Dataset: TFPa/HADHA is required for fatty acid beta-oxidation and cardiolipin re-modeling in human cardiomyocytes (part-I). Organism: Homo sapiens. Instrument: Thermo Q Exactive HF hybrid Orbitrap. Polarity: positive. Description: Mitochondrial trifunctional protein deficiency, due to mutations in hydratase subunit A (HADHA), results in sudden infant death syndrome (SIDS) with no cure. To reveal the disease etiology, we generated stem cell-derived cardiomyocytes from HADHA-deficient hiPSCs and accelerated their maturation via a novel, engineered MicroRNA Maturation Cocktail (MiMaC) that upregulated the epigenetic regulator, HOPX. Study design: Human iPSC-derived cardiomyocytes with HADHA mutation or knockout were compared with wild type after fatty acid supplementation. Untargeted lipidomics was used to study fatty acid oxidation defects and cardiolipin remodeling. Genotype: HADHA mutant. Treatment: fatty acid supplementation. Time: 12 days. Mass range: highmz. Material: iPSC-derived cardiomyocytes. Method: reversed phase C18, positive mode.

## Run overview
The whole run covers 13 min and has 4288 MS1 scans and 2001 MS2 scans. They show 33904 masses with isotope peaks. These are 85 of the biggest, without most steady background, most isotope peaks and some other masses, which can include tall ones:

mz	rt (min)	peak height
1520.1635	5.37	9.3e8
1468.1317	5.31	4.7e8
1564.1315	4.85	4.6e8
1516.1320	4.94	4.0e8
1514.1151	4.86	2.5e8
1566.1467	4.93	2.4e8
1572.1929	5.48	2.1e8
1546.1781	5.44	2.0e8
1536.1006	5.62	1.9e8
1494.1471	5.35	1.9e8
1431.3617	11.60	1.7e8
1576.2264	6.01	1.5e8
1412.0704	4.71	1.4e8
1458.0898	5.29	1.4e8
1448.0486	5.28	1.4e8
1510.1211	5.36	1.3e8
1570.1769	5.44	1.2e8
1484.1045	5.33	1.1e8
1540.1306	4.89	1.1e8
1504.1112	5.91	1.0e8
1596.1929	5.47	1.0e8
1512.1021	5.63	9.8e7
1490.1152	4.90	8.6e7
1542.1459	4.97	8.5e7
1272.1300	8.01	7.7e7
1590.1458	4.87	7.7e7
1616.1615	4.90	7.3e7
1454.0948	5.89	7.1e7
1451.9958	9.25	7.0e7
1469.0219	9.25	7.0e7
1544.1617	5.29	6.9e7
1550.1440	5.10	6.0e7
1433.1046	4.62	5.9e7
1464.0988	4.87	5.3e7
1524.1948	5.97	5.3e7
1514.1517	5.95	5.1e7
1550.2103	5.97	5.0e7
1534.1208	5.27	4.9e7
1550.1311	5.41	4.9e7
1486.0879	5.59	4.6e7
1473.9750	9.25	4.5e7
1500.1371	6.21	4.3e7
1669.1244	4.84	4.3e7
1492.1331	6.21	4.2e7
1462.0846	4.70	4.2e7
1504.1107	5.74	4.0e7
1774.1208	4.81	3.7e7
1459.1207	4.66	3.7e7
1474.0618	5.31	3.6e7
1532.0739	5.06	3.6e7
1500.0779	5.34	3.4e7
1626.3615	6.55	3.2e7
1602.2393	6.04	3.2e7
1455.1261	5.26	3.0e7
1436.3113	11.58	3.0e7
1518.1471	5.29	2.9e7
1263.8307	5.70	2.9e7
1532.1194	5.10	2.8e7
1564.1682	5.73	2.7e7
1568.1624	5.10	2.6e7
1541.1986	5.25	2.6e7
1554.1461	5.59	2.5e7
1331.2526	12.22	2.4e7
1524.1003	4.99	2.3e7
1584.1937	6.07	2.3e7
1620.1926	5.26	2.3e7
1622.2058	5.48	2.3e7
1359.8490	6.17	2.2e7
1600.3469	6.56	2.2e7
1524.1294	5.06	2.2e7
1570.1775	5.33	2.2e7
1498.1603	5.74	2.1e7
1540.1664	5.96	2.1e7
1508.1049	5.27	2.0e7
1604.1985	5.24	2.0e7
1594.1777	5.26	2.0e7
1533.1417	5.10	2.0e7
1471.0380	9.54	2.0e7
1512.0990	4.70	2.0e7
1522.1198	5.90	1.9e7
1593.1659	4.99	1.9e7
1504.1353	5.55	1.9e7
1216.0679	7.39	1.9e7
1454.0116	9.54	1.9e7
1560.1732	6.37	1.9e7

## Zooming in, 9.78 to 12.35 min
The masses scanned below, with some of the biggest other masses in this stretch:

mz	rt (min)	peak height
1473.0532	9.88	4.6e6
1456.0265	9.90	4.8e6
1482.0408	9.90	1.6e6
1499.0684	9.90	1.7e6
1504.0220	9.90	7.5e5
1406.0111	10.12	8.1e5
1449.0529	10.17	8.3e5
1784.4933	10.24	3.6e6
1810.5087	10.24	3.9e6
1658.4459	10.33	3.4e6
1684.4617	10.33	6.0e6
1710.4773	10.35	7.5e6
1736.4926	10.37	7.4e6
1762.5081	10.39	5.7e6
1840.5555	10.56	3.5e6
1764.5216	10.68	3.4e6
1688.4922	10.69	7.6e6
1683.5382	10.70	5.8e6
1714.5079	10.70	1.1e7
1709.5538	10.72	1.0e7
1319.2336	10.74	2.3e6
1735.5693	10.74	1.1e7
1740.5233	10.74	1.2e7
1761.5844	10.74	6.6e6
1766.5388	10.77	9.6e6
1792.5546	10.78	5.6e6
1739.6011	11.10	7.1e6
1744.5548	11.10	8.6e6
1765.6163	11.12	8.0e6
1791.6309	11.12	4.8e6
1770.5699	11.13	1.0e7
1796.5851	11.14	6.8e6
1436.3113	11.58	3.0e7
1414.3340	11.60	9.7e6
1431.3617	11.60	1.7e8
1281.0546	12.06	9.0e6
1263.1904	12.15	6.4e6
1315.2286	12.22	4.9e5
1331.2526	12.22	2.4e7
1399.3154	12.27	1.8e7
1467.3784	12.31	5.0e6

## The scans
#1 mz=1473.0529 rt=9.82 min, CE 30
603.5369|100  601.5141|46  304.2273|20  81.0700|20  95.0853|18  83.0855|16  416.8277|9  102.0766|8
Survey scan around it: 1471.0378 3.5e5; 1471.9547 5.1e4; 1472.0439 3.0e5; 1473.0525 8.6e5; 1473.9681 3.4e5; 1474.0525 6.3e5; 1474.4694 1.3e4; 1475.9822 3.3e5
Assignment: Composition C81H152NO17P2+; not identified further. Much of the strong signal is not assigned to this ion.

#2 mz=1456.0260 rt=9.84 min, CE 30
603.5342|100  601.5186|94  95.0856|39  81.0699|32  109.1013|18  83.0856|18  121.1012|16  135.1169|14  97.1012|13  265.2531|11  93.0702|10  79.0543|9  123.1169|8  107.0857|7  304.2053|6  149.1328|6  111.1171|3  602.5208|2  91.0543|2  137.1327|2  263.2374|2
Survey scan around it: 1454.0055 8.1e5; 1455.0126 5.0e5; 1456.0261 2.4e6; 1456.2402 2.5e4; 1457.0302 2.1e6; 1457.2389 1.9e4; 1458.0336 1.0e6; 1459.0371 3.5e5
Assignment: Composition C81H149O17P2+; not identified further. Much of the strong signal is not assigned to this ion.

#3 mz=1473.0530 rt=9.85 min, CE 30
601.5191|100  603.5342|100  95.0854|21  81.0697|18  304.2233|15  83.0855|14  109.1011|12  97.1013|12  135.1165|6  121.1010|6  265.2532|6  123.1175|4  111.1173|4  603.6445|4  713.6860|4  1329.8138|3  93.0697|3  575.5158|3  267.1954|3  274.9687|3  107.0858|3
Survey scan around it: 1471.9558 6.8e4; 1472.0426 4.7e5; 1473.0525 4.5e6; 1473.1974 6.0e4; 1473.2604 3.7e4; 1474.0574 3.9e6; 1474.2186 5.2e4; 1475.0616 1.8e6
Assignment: Composition C81H152NO17P2+; not identified further. Much of the strong signal is not assigned to this ion.

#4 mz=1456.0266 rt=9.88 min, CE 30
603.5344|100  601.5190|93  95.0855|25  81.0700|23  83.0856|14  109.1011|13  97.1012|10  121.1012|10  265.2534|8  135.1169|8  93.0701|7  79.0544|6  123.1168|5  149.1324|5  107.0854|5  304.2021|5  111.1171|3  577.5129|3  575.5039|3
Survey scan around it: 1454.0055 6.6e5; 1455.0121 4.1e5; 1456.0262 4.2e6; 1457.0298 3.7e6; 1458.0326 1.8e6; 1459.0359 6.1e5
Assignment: Composition C81H149O17P2+; not identified further. Much of the strong signal is not assigned to this ion.

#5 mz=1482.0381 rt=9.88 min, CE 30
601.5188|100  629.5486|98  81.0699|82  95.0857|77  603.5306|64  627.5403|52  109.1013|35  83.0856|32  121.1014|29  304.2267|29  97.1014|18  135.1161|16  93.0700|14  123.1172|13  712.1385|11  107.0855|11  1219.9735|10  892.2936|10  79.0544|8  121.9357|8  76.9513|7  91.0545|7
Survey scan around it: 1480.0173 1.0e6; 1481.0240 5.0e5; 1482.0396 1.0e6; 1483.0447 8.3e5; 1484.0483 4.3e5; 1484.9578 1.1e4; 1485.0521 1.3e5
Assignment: Tentative composition C83H151O17P2+.

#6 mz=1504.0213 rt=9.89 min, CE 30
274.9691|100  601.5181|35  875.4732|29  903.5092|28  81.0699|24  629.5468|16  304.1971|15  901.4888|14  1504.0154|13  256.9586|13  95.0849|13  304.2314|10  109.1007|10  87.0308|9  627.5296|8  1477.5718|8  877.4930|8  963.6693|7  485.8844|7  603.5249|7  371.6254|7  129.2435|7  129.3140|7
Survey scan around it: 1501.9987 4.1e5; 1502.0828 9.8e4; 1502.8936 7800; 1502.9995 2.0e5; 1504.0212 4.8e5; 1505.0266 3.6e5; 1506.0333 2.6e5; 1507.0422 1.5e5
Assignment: Elutes with scan 5, and together they fit one molecule, C83H150O17P2, as [M+H]+ there and [M+Na]+ here. Tentatively the lipid CL 74:6 (C83H150O17P2, [M+Na]+). This ion alone may not settle the call. Estimated probability 0.69.
Assigned peaks:
1504.0154 C83H150NaO17P2+ precursor
274.9691 C3H10NaO9P2+
256.9586 C3H8NaO8P2+
109.1007 C8H13+
95.0849 C7H11+
81.0699 C6H9+

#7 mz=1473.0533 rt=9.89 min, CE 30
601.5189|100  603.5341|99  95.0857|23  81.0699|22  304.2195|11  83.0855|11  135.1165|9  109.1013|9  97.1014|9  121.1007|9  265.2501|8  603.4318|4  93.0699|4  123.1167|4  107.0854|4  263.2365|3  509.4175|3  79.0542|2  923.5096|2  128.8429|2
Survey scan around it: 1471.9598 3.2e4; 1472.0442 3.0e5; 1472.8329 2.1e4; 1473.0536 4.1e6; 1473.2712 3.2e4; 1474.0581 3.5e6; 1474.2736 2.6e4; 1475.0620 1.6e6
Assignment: Composition C81H152NO17P2+; not identified further. Much of the strong signal is not assigned to this ion.

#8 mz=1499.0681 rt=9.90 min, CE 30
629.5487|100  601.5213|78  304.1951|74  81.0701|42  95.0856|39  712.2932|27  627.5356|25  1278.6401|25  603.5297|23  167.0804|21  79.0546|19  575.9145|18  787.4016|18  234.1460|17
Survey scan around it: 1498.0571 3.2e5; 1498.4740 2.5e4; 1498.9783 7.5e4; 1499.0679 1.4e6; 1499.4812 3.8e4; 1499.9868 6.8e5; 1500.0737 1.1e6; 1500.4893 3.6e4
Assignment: Elutes with scan 6, and the two masses fit one molecule, C83H150O17P2, as [M+Na]+ there and [M+NH4]+ here. The ion is then C83H154NO17P2+.

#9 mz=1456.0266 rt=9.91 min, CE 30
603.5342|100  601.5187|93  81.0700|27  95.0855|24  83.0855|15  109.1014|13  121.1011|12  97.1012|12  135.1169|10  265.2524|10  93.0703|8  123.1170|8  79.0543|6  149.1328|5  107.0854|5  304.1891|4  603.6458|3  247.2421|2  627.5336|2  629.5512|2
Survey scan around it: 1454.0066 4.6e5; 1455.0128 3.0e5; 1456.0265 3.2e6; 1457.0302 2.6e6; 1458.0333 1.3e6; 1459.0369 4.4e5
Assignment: Composition C81H149O17P2+; not identified further. Much of the strong signal is not assigned to this ion.

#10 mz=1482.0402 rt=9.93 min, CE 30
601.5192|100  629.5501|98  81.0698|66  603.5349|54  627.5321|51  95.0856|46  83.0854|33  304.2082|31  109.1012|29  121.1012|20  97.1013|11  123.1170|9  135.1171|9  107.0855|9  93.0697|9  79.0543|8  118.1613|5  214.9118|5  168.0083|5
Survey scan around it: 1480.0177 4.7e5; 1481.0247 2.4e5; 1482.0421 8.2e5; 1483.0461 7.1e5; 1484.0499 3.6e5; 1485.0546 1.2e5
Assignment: Comes out with scan 6, and the two masses fit one molecule, C83H150O17P2, as [M+Na]+ there and [M+H]+ here. The ion is then C83H151O17P2+.

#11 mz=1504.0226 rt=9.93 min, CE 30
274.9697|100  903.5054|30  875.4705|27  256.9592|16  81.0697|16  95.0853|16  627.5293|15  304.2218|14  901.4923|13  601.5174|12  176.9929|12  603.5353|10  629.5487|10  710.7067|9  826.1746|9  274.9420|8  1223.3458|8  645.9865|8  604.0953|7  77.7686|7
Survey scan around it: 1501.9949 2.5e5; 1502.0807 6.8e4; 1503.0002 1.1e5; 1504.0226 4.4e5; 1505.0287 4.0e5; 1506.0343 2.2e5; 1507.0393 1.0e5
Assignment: Elutes with scan 5, and the two masses fit one molecule, C83H150O17P2, as [M+H]+ there and [M+Na]+ here. Tentatively the lipid CL 74:6 (C83H150O17P2, [M+Na]+). This ion alone may not settle the call. Estimated probability 0.69.
Assigned peaks:
274.9697 C3H10NaO9P2+
256.9592 C3H8NaO8P2+
176.9929 C3H7NaO5P+
95.0853 C7H11+
81.0697 C6H9+

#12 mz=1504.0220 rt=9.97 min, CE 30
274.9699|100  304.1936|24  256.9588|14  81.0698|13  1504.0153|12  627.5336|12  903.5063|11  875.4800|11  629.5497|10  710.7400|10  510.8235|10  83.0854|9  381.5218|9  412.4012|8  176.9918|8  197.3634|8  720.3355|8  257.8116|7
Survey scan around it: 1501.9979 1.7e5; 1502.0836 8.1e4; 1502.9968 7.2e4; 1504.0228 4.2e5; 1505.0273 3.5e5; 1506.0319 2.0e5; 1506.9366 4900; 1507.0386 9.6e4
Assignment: Elutes with scan 5, and the two masses fit one molecule, C83H150O17P2, as [M+H]+ there and [M+Na]+ here. Tentatively the lipid CL 74:6 (C83H150O17P2, [M+Na]+). This ion alone may not settle the call. Estimated probability 0.69.
Assigned peaks:
1504.0153 C83H150NaO17P2+ precursor
274.9699 C3H10NaO9P2+
256.9588 C3H8NaO8P2+
176.9918 C3H7NaO5P+
83.0854 C6H11+
81.0698 C6H9+

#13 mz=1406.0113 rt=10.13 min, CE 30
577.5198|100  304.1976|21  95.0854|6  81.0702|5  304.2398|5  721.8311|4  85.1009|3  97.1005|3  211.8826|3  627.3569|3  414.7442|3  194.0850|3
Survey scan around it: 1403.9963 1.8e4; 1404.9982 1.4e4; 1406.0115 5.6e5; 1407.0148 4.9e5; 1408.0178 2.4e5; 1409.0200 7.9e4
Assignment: Tentative composition C77H147O17P2+. This scan alone may not settle the call. Much of the strong signal is not assigned to this ion.

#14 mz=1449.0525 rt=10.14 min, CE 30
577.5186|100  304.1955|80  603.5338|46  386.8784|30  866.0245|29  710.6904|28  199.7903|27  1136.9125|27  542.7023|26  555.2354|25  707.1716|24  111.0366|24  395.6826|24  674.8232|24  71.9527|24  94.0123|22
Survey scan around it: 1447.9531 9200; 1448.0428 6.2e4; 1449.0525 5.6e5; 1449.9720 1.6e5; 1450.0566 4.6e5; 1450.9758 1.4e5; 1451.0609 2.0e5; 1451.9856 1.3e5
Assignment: Tentative composition C79H152NO17P2+. Much of the strong signal is not assigned to this ion.

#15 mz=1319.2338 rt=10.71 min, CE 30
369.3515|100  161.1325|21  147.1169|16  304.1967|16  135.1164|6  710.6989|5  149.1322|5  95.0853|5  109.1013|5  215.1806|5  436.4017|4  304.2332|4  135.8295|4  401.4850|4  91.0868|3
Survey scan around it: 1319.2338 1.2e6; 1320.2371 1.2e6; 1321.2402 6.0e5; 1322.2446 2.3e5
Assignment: Low-mass fragments fit 161.1325 C12H17+, 149.1322 C11H17+, 147.1169 C11H15+, 135.1164 C10H15+, 95.0853 C7H11+. Formula: undetermined. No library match.

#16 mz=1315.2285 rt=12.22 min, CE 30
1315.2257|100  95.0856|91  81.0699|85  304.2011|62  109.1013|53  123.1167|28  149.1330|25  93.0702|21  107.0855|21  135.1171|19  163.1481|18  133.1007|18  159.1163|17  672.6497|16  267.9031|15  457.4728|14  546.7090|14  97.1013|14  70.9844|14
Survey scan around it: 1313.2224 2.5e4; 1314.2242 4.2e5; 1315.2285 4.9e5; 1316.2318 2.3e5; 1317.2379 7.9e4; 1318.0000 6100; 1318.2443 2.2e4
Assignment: Low-mass fragments fit 163.1481 C12H19+, 159.1163 C12H15+, 149.1330 C11H17+, 135.1171 C10H15+, 133.1007 C10H13+, 123.1167 C9H15+, 109.1013 C8H13+, 107.0855 C8H11+, 97.1013 C7H13+, 95.0856 C7H11+, 93.0702 C7H9+, 81.0699 C6H9+. Formula: undetermined. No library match.

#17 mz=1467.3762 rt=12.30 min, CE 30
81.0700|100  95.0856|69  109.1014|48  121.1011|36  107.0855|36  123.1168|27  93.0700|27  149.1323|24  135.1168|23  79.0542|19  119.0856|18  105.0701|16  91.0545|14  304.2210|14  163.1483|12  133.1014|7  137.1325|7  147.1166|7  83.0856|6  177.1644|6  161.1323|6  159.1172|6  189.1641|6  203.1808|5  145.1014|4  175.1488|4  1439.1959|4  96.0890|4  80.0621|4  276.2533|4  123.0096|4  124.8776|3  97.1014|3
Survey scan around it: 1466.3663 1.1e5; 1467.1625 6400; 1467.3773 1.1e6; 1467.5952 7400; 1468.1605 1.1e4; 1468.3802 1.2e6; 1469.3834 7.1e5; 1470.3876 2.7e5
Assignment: Low-mass fragments fit 163.1483 C12H19+, 161.1323 C12H17+, 159.1172 C12H15+, 149.1323 C11H17+, 147.1166 C11H15+, 137.1325 C10H17+, 135.1168 C10H15+, 133.1014 C10H13+, 123.1168 C9H15+, 121.1011 C9H13+, 119.0856 C9H11+, 109.1014 C8H13+, 107.0855 C8H11+, 105.0701 C8H9+, 95.0856 C7H11+, 93.0700 C7H9+, 91.0545 C7H7+, 83.0856 C6H11+, 81.0700 C6H9+, 79.0542 C6H7+. Formula: undetermined. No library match.

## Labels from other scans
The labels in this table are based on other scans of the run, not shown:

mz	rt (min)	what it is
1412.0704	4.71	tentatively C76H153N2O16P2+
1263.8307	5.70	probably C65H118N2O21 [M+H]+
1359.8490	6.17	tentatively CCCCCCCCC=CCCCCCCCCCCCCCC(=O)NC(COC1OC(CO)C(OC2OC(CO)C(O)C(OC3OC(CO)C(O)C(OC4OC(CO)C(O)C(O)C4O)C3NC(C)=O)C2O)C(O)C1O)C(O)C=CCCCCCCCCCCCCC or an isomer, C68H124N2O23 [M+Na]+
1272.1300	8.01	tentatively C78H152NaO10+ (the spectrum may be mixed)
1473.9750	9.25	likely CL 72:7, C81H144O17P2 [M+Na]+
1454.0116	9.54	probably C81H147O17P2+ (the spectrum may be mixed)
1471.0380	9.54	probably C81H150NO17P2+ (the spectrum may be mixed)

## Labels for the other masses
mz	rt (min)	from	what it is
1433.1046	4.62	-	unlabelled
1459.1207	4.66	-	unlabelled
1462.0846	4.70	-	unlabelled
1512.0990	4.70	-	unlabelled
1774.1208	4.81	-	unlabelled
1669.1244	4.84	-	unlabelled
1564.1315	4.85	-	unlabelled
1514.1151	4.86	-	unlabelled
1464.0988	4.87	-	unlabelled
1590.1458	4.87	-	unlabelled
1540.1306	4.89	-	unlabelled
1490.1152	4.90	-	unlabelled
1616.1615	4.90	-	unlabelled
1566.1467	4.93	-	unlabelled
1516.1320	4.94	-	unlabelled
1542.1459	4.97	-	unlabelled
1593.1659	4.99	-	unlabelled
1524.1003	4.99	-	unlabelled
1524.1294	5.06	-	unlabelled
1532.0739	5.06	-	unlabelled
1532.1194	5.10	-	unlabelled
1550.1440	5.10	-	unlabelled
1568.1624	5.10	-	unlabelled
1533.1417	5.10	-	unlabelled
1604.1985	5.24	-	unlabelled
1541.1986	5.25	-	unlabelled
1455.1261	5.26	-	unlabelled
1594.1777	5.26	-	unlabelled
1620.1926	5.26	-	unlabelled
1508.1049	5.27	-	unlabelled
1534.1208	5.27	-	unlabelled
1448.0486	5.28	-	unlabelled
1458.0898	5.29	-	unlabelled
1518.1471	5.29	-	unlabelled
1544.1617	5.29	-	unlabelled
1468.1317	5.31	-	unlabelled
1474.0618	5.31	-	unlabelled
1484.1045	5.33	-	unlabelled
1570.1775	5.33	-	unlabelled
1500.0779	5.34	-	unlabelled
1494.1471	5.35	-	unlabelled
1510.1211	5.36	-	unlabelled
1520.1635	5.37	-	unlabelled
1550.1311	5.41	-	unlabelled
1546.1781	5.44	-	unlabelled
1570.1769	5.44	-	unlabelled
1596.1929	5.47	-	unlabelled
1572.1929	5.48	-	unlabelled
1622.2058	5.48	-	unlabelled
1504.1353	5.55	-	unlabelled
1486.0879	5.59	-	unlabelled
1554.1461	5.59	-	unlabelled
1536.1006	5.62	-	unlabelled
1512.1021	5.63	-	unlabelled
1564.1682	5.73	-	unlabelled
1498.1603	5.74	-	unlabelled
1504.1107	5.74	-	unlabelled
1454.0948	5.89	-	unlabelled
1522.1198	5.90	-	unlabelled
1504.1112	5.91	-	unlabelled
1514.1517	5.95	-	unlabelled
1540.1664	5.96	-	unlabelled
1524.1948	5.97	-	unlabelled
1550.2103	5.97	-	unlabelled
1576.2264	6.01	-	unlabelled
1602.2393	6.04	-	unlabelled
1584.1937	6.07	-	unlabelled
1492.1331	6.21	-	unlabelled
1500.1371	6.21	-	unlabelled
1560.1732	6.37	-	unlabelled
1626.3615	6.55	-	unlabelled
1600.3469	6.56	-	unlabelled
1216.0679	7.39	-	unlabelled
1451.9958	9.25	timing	probably [M+H]+ of the molecule that gives 1473.9750 (likely CL 72:7)
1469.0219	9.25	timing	probably [M+NH4]+ of the molecule that gives 1473.9750 (likely CL 72:7)
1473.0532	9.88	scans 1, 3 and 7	probably C81H152NO17P2+ (the spectrum may be mixed)
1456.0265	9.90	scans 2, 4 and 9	probably C81H149O17P2+ (the spectrum may be mixed)
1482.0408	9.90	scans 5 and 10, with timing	probably [M+H]+ of the molecule that gives 1504.0220 (tentatively CL 74:6)
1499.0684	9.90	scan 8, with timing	probably [M+NH4]+ of the molecule that gives 1504.0220 (tentatively CL 74:6)
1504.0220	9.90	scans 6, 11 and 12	tentatively CL 74:6, C83H150O17P2 [M+Na]+
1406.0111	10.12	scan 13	tentatively C77H147O17P2+ (the spectrum may be mixed)
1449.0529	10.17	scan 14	tentatively C79H152NO17P2+ (the spectrum may be mixed)
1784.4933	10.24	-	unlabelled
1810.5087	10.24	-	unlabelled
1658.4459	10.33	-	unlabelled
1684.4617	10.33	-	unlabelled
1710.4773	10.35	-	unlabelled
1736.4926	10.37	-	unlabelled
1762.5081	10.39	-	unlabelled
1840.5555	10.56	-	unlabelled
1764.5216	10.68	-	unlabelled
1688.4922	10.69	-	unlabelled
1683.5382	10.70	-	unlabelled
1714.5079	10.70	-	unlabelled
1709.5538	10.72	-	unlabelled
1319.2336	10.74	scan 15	unlabelled
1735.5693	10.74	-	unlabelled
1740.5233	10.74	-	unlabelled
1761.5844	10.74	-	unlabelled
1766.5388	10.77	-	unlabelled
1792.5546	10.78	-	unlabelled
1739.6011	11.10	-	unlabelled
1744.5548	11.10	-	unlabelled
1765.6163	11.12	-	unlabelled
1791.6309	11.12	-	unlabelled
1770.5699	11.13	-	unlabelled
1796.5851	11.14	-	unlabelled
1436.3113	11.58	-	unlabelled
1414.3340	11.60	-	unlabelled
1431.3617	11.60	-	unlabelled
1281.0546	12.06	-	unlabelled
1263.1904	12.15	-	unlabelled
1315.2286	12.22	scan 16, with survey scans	probably an isotope peak of 1314.2242
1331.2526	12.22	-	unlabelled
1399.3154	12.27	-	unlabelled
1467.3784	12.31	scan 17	unlabelled

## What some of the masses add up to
- At 9.25 min, 3 masses probably come from one molecule, likely CL 72:7 (C81H144O17P2): 1473.9750 [M+Na]+, 1451.9958 [M+H]+ and 1469.0219 [M+NH4]+.
- At 9.90 min, 3 masses probably come from one molecule, tentatively CL 74:6 (C83H150O17P2): 1504.0220 [M+Na]+, 1482.0408 [M+H]+ and 1499.0684 [M+NH4]+.